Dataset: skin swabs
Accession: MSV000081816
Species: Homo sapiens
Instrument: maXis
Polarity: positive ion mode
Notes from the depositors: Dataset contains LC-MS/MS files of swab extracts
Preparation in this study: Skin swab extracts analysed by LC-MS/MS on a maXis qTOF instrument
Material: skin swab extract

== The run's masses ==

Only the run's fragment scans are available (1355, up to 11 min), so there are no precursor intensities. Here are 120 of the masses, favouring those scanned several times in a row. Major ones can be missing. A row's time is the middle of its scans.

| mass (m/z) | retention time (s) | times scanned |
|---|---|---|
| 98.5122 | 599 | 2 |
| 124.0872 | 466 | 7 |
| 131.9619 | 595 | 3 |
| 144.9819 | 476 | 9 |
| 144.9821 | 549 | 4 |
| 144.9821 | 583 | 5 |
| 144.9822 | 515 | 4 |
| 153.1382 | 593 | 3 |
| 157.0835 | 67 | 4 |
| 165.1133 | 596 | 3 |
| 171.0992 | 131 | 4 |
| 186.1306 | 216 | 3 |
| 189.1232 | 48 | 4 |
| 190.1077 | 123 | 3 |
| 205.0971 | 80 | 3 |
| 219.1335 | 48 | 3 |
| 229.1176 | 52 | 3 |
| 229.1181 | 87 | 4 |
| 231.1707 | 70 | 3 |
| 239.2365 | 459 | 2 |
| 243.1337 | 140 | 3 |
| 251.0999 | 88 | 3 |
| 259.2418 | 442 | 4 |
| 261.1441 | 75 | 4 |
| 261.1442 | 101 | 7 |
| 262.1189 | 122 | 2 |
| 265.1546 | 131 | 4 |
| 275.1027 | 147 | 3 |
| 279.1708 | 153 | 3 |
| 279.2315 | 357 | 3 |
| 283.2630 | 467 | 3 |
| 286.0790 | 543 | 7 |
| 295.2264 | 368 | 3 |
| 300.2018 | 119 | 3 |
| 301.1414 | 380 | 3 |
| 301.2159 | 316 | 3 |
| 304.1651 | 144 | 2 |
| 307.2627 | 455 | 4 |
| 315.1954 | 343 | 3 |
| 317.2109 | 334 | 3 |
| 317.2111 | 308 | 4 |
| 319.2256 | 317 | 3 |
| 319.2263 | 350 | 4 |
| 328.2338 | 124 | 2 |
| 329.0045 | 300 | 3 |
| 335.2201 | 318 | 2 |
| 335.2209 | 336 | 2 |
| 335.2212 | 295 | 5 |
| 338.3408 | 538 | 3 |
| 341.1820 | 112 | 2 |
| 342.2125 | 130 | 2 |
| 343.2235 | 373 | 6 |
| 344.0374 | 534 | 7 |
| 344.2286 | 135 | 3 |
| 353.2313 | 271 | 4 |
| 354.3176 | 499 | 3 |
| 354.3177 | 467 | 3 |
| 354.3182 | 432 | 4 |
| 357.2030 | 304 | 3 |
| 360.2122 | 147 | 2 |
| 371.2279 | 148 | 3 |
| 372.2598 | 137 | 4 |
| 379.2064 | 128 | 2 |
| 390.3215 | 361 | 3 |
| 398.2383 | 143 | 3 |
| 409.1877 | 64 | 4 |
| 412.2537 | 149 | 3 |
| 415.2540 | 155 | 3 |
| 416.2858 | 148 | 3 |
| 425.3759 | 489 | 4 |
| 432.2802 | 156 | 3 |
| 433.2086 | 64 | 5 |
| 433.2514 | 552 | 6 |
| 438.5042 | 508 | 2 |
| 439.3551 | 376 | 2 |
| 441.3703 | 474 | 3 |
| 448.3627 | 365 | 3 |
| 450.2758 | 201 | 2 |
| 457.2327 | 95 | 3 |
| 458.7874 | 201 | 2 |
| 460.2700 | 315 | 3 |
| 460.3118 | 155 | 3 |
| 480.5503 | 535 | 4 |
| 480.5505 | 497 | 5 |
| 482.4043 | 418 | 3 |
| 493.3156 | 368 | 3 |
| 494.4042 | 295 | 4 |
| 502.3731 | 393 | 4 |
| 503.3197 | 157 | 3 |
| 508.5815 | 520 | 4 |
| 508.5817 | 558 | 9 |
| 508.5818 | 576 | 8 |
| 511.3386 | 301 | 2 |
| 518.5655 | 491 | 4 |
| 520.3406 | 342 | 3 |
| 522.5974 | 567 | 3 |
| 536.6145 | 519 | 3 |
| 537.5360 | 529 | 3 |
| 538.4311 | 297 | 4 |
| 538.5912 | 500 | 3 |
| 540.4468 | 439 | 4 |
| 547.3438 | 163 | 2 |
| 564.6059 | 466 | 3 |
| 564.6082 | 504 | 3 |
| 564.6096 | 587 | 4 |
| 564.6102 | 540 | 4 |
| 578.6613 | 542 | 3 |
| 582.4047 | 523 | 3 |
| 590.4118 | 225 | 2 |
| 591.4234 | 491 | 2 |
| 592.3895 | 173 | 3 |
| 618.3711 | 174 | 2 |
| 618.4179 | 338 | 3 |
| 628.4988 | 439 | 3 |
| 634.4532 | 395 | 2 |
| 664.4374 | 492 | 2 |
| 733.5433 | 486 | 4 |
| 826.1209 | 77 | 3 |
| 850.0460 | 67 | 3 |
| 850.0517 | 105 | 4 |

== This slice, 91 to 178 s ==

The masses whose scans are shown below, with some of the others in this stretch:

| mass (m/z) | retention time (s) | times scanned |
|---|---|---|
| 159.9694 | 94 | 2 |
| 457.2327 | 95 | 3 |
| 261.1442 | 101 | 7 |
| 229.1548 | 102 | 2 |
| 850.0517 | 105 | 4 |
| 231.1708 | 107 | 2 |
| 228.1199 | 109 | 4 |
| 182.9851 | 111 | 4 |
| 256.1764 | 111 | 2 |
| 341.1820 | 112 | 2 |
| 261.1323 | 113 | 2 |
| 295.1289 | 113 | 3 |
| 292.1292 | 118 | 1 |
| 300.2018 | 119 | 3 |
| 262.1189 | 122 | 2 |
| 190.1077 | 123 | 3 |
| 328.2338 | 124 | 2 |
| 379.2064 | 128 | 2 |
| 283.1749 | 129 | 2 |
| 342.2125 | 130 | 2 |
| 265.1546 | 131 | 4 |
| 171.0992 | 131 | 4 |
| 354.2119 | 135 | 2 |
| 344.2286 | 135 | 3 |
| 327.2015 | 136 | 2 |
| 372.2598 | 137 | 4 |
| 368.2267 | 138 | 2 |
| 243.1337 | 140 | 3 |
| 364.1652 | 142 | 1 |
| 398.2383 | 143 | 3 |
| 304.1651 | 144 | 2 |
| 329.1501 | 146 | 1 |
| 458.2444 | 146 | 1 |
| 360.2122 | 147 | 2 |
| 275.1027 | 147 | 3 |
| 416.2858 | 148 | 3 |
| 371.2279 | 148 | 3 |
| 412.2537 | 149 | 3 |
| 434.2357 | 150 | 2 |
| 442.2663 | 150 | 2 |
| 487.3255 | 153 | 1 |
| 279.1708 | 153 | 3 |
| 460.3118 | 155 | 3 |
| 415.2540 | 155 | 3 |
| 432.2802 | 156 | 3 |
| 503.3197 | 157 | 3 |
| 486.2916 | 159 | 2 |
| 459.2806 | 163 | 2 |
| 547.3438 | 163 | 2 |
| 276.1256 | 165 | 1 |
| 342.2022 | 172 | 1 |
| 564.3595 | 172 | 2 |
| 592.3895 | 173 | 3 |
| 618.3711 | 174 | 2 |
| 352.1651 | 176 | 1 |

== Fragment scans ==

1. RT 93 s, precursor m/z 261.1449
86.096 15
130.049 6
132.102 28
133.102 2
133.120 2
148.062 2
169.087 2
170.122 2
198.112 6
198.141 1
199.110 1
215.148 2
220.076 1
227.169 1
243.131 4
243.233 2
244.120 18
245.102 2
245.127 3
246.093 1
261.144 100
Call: Level 3: C11H20N2O5 | [M+H]+ | gamma-Glutamylleucine or isomer | CC(C)CC(N=C(O)CCC(N)C(=O)O)C(=O)O.
Fragment ions:
261.144 precursor
244.120 C11H18NO5+
243.131 C11H19N2O4+
198.112 C10H16NO3+
169.087 C9H13O3+
132.102 C6H14NO2+
130.049 C5H8NO3+
86.096 C5H12N+

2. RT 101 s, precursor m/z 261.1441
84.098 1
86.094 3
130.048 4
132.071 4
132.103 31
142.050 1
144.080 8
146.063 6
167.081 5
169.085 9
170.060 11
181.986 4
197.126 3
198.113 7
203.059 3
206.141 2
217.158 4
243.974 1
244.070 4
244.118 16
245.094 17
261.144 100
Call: [M+H]+ of C11H20N2O5; a weak lead is gamma-Glutamylleucine, CC(C)CC(NC(=O)CCC(N)C(=O)O)C(=O)O or something close to it. Estimated probability 0.51. Likely class: Carboxylic acids and derivatives.
Fragment ions:
261.144 precursor
244.118 C11H18NO5+
198.113 C10H16NO3+
197.126 C10H17N2O2+
169.085 C9H13O3+
167.081 C8H11N2O2+
144.080 C10H10N+
132.103 C6H14NO2+
Candidates for C11H20N2O5 [M+H]+, with the chance of each:
gamma-Glutamylleucine, CC(C)CC(NC(=O)CCC(N)C(=O)O)C(=O)O (26%)
gamma-Glu-Ile, CCC(C)C(NC(=O)CCC(N)C(=O)O)C(=O)O (20%)
2-[[(4S)-4-amino-4-carboxybutanoyl]amino]hexanoic acid, CCCCC(NC(=O)CCC(N)C(=O)O)C(=O)O (6%)
something else (48%)

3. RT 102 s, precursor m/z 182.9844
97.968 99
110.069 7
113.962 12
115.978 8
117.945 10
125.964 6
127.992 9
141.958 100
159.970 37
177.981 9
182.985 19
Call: Reads as inorganic or metal-containing ion. Estimated probability 0.80.

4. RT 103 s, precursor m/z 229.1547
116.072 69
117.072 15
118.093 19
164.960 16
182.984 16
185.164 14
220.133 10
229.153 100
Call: C11H21N2O3+; most likely C11H20N2O3 as [M+H]+. No structure assigned. Estimated probability 0.92. Likely class: Carboxylic acids and derivatives. This scan alone may not settle the call.
Fragment ions:
229.153 precursor
185.164 C10H21N2O+
116.072 C5H10NO2+

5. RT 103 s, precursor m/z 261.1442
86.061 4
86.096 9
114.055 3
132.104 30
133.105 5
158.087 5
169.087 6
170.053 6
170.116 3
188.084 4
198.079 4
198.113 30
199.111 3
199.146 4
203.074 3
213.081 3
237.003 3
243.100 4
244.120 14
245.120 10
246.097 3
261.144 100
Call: The ion is C11H21N2O5+. Estimated probability 0.92. Likely class: Carboxylic acids and derivatives.
Fragment ions:
261.144 precursor
244.120 C11H18NO5+
199.146 C10H19N2O2+
198.113 C10H16NO3+
170.116 C9H16NO2+
169.087 C9H13O3+
114.055 C5H8NO2+
86.096 C5H12N+
86.061 C4H8NO+

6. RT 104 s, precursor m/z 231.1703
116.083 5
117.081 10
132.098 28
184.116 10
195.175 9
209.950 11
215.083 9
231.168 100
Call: Tentative composition C11H23N2O3+. This scan alone may not settle the call.

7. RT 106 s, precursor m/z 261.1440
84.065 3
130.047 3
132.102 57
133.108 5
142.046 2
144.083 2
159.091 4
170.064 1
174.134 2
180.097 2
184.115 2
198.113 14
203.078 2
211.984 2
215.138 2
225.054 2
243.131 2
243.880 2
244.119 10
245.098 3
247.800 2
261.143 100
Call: [M+H]+ of C11H20N2O5; a weak lead is gamma-Glutamylleucine, CC(C)CC(NC(=O)CCC(N)C(=O)O)C(=O)O or something close to it. Estimated probability 0.64. Likely class: Carboxylic acids and derivatives.
Fragment ions:
261.143 precursor
244.119 C11H18NO5+
243.131 C11H19N2O4+
198.113 C10H16NO3+
159.091 C10H11N2+
132.102 C6H14NO2+

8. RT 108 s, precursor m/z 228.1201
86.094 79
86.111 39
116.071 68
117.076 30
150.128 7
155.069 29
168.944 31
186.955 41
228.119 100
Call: Small ions: 116.071 C5H10NO2+, 86.094 C5H12N+. Possible markers: 86.094 (leucine or isoleucine immonium). No confident formula. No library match.

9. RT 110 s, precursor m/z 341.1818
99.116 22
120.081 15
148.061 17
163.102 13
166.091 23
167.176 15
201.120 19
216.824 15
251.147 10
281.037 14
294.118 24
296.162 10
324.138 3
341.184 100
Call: Precursor loses CH3NO to 296.162. Small ions: 99.116 C7H15+. No confident formula. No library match.

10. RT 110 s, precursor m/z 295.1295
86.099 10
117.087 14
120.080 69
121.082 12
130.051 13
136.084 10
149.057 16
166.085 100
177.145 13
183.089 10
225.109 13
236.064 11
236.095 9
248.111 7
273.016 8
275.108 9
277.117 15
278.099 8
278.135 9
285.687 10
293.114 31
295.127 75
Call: Tentatively Glutamylphenylalanine, NC(CCC(=O)NC(Cc1ccccc1)C(=O)O)C(=O)O (C14H18N2O5, [M+H]+). Estimated probability 0.58. Likely class: Carboxylic acids and derivatives.
Fragment ions:
295.127 precursor
278.099 C14H16NO5+
277.117 C14H17N2O4+
225.109 C12H17O4+
166.085 C9H12NO2+
149.057 C4H9N2O4+
130.051 C5H8NO3+
120.080 C8H10N+
Candidates for C14H18N2O5 [M+H]+, with the chance of each:
Glutamylphenylalanine, NC(CCC(=O)NC(Cc1ccccc1)C(=O)O)C(=O)O (58%)
CC(=O)NC(CO)C(=O)NC(Cc1ccccc1)C(=O)O (5%)
COC(=O)NCCC(=O)NC(Cc1ccccc1)C(=O)O (4%)
something else (33%)

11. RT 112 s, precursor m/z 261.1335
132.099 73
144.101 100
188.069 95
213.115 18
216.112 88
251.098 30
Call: Tentative composition C10H22NaO6+. Another ion of the same compound would help confirm this.

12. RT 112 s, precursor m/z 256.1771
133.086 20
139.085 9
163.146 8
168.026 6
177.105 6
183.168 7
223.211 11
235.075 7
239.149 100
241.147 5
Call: Likely pentaethylene glycol, OCCOCCOCCOCCOCCO (C10H22O6, [M+NH4]+). This scan alone may not settle the call. Estimated probability 0.82.
Fragment ions:
239.149 C10H23O6+
133.086 C6H13O3+
Candidates for C10H22O6 [M+NH4]+, with the chance of each:
pentaethylene glycol, OCCOCCOCCOCCOCCO (82%)
something else (18%)

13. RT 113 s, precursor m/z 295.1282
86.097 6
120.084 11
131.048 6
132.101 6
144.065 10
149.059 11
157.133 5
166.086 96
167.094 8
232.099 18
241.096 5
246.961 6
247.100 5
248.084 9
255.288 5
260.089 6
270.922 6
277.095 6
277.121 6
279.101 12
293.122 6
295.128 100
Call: Tentatively Glutamylphenylalanine, NC(CCC(=O)NC(Cc1ccccc1)C(=O)O)C(=O)O (C14H18N2O5, [M+H]+). Estimated probability 0.58. Likely class: Carboxylic acids and derivatives.
Fragment ions:
277.121 C14H17N2O4+
260.089 C14H14NO4+
241.096 C14H13N2O2+
166.086 C9H12NO2+
149.059 C9H9O2+
144.065 C6H10NO3+
132.101 C6H14NO2+
131.048 C9H7O+
86.097 C5H12N+
Candidates for C14H18N2O5 [M+H]+, with the chance of each:
Glutamylphenylalanine, NC(CCC(=O)NC(Cc1ccccc1)C(=O)O)C(=O)O (58%)
something else (42%)

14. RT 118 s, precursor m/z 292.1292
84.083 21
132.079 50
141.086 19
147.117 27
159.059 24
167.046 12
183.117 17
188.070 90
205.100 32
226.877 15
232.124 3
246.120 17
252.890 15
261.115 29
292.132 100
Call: Tentative composition C14H18N3O4+.

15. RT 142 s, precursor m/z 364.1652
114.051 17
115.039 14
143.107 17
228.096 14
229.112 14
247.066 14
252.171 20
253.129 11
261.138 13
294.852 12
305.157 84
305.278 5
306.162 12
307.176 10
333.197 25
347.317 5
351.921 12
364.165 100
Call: Formula candidates: C19H27NO4P+, score 0.35. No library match.

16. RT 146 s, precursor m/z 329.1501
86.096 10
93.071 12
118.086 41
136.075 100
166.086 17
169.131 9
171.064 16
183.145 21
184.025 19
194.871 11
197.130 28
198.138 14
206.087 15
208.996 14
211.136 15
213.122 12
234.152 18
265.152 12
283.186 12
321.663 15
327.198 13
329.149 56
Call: Small ions: 118.086 C5H12NO2+, 93.071 C7H9+, 86.096 C5H12N+. No confident formula. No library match.

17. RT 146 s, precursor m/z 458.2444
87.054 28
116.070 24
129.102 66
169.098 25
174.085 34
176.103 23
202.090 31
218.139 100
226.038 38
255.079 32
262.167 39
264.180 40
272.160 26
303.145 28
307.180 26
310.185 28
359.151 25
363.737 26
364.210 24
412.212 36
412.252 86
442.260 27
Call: Small ions: 174.085 C6H12N3O3+, 116.070 C5H10NO2+, 87.054 C3H7N2O+. No confident formula. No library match.

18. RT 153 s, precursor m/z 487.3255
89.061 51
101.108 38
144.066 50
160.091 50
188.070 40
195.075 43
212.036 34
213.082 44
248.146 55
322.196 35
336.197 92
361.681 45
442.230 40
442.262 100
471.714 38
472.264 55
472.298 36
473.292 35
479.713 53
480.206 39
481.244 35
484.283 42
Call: Small ions: 101.108 C5H13N2+, 89.061 C4H9O2+. Possible markers: 89.061 (polyethylene glycol unit). No confident formula. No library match.

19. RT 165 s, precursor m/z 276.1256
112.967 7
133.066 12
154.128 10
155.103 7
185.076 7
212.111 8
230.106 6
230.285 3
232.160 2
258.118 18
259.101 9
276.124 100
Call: Precursor loses NH3 to 259.101, CH2O2 + H2O to 212.111. No confident formula. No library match.

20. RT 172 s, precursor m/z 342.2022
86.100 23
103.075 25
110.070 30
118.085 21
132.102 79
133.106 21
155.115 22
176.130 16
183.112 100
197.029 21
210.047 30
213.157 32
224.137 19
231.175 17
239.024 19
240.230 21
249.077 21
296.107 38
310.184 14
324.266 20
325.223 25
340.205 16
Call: Precursor loses C5H7NO3 to 213.157. Small ions: 118.085 C5H12NO2+. No confident formula. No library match.

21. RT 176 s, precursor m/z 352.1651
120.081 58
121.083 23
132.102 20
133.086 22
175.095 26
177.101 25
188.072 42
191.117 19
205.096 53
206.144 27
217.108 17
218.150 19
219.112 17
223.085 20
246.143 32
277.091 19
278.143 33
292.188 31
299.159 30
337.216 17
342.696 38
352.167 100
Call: Tentative composition C20H22N3O3+. Estimated probability 0.58.
Fragment ions:
352.167 precursor
223.085 C14H11N2O+
219.112 C12H15N2O2+
205.096 C11H13N2O2+
191.117 C11H15N2O+
188.072 C11H10NO2+
177.101 C10H13N2O+
132.102 C6H14NO2+
120.081 C8H10N+
Candidates for C20H21N3O3 [M+H]+, with the chance of each:
H-phe-trp-oh, NC(Cc1ccccc1)C(=O)NC(Cc1c[nH]c2ccccc12)C(=O)O (19%)
CC(C=Cc1ccc2c(c1)OCO2)=NNC(=O)CNc1ccc(C)cc1 (3%)
something else (78%)

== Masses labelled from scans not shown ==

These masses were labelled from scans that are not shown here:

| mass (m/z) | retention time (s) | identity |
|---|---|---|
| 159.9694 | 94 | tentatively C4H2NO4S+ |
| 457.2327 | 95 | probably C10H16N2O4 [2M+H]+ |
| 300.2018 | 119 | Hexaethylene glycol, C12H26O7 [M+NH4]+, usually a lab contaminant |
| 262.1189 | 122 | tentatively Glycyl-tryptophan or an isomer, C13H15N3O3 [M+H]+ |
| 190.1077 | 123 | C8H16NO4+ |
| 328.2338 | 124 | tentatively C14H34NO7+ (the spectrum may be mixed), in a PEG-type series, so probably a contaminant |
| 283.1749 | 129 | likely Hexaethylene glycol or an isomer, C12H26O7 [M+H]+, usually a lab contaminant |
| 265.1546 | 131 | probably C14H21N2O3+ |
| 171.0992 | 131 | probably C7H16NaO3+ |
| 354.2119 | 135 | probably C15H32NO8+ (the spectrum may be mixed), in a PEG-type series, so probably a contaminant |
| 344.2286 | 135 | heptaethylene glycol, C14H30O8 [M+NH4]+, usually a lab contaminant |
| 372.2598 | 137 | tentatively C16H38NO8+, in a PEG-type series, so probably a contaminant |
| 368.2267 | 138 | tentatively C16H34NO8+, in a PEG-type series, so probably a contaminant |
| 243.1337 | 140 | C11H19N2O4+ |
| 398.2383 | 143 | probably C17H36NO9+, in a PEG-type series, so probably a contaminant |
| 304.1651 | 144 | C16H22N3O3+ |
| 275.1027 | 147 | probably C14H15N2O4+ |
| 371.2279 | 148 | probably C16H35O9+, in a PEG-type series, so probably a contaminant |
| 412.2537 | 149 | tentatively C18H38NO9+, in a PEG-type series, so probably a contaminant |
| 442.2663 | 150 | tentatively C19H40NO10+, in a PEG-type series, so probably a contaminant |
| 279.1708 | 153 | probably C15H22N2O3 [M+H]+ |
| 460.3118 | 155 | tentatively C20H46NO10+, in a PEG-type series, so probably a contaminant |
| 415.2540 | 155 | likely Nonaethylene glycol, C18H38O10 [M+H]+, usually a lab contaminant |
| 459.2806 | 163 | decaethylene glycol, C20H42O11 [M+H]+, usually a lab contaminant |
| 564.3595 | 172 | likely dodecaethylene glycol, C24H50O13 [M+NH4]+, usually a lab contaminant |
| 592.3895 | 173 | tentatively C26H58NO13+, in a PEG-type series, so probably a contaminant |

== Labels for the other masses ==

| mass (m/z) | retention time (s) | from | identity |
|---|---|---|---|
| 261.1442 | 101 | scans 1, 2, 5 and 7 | tentatively gamma-Glutamylleucine or an isomer, C11H20N2O5 [M+H]+ |
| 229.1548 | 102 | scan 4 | probably C11H20N2O3 [M+H]+ |
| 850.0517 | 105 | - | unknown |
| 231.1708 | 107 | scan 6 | tentatively C11H23N2O3+ |
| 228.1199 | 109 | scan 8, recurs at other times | unknown (perhaps background, or a peak's tail) |
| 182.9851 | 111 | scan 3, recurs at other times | probably an inorganic or metal-containing ion (perhaps background, or a peak's tail) |
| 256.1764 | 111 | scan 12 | likely pentaethylene glycol, C10H22O6 [M+NH4]+, usually a lab contaminant |
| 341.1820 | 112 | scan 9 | unknown |
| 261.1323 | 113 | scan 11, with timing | probably [M+Na]+ of the molecule that gives 256.1764 (likely pentaethylene glycol), usually a lab contaminant |
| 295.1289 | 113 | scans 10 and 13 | tentatively Glutamylphenylalanine, C14H18N2O5 [M+H]+ |
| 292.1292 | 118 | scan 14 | tentatively C14H18N3O4+ |
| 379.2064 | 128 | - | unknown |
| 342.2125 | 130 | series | probably an ethoxylated polymer, one of a series with steps of C2H4O |
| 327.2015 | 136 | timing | probably [M+H]+ of the molecule that gives 344.2286 (heptaethylene glycol), usually a lab contaminant |
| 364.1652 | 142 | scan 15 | unknown |
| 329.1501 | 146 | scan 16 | unknown |
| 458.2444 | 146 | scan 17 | unknown |
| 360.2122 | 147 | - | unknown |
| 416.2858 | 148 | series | probably an ethoxylated polymer, one of a series with steps of C2H4O |
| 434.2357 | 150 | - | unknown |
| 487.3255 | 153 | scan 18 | unknown |
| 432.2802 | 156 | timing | probably [M+NH4]+ of the molecule that gives 415.2540 (likely Nonaethylene glycol), usually a lab contaminant |
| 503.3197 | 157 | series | probably an ethoxylated polymer, one of a series with steps of C2H4O |
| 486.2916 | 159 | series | probably an ethoxylated polymer, one of a series with steps of C2H4O |
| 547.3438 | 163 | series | probably an ethoxylated polymer, one of a series with steps of C2H4O |
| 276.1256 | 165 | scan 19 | unknown |
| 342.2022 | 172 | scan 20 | unknown |
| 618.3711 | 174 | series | probably an ethoxylated polymer, one of a series with steps of C2H4O |
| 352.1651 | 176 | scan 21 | tentatively C20H22N3O3+ |

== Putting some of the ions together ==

- At 111 s, 2 masses probably come from one molecule, likely pentaethylene glycol (C10H22O6), usually a lab contaminant: 256.1764 [M+NH4]+ and 261.1323 [M+Na]+.
- At 135 s, 2 masses probably come from one molecule, heptaethylene glycol (C14H30O8), usually a lab contaminant: 344.2286 [M+NH4]+ and 327.2015 [M+H]+.
- At 155 s, 2 masses probably come from one molecule, likely Nonaethylene glycol (C18H38O10), usually a lab contaminant: 415.2540 [M+H]+ and 432.2802 [M+NH4]+.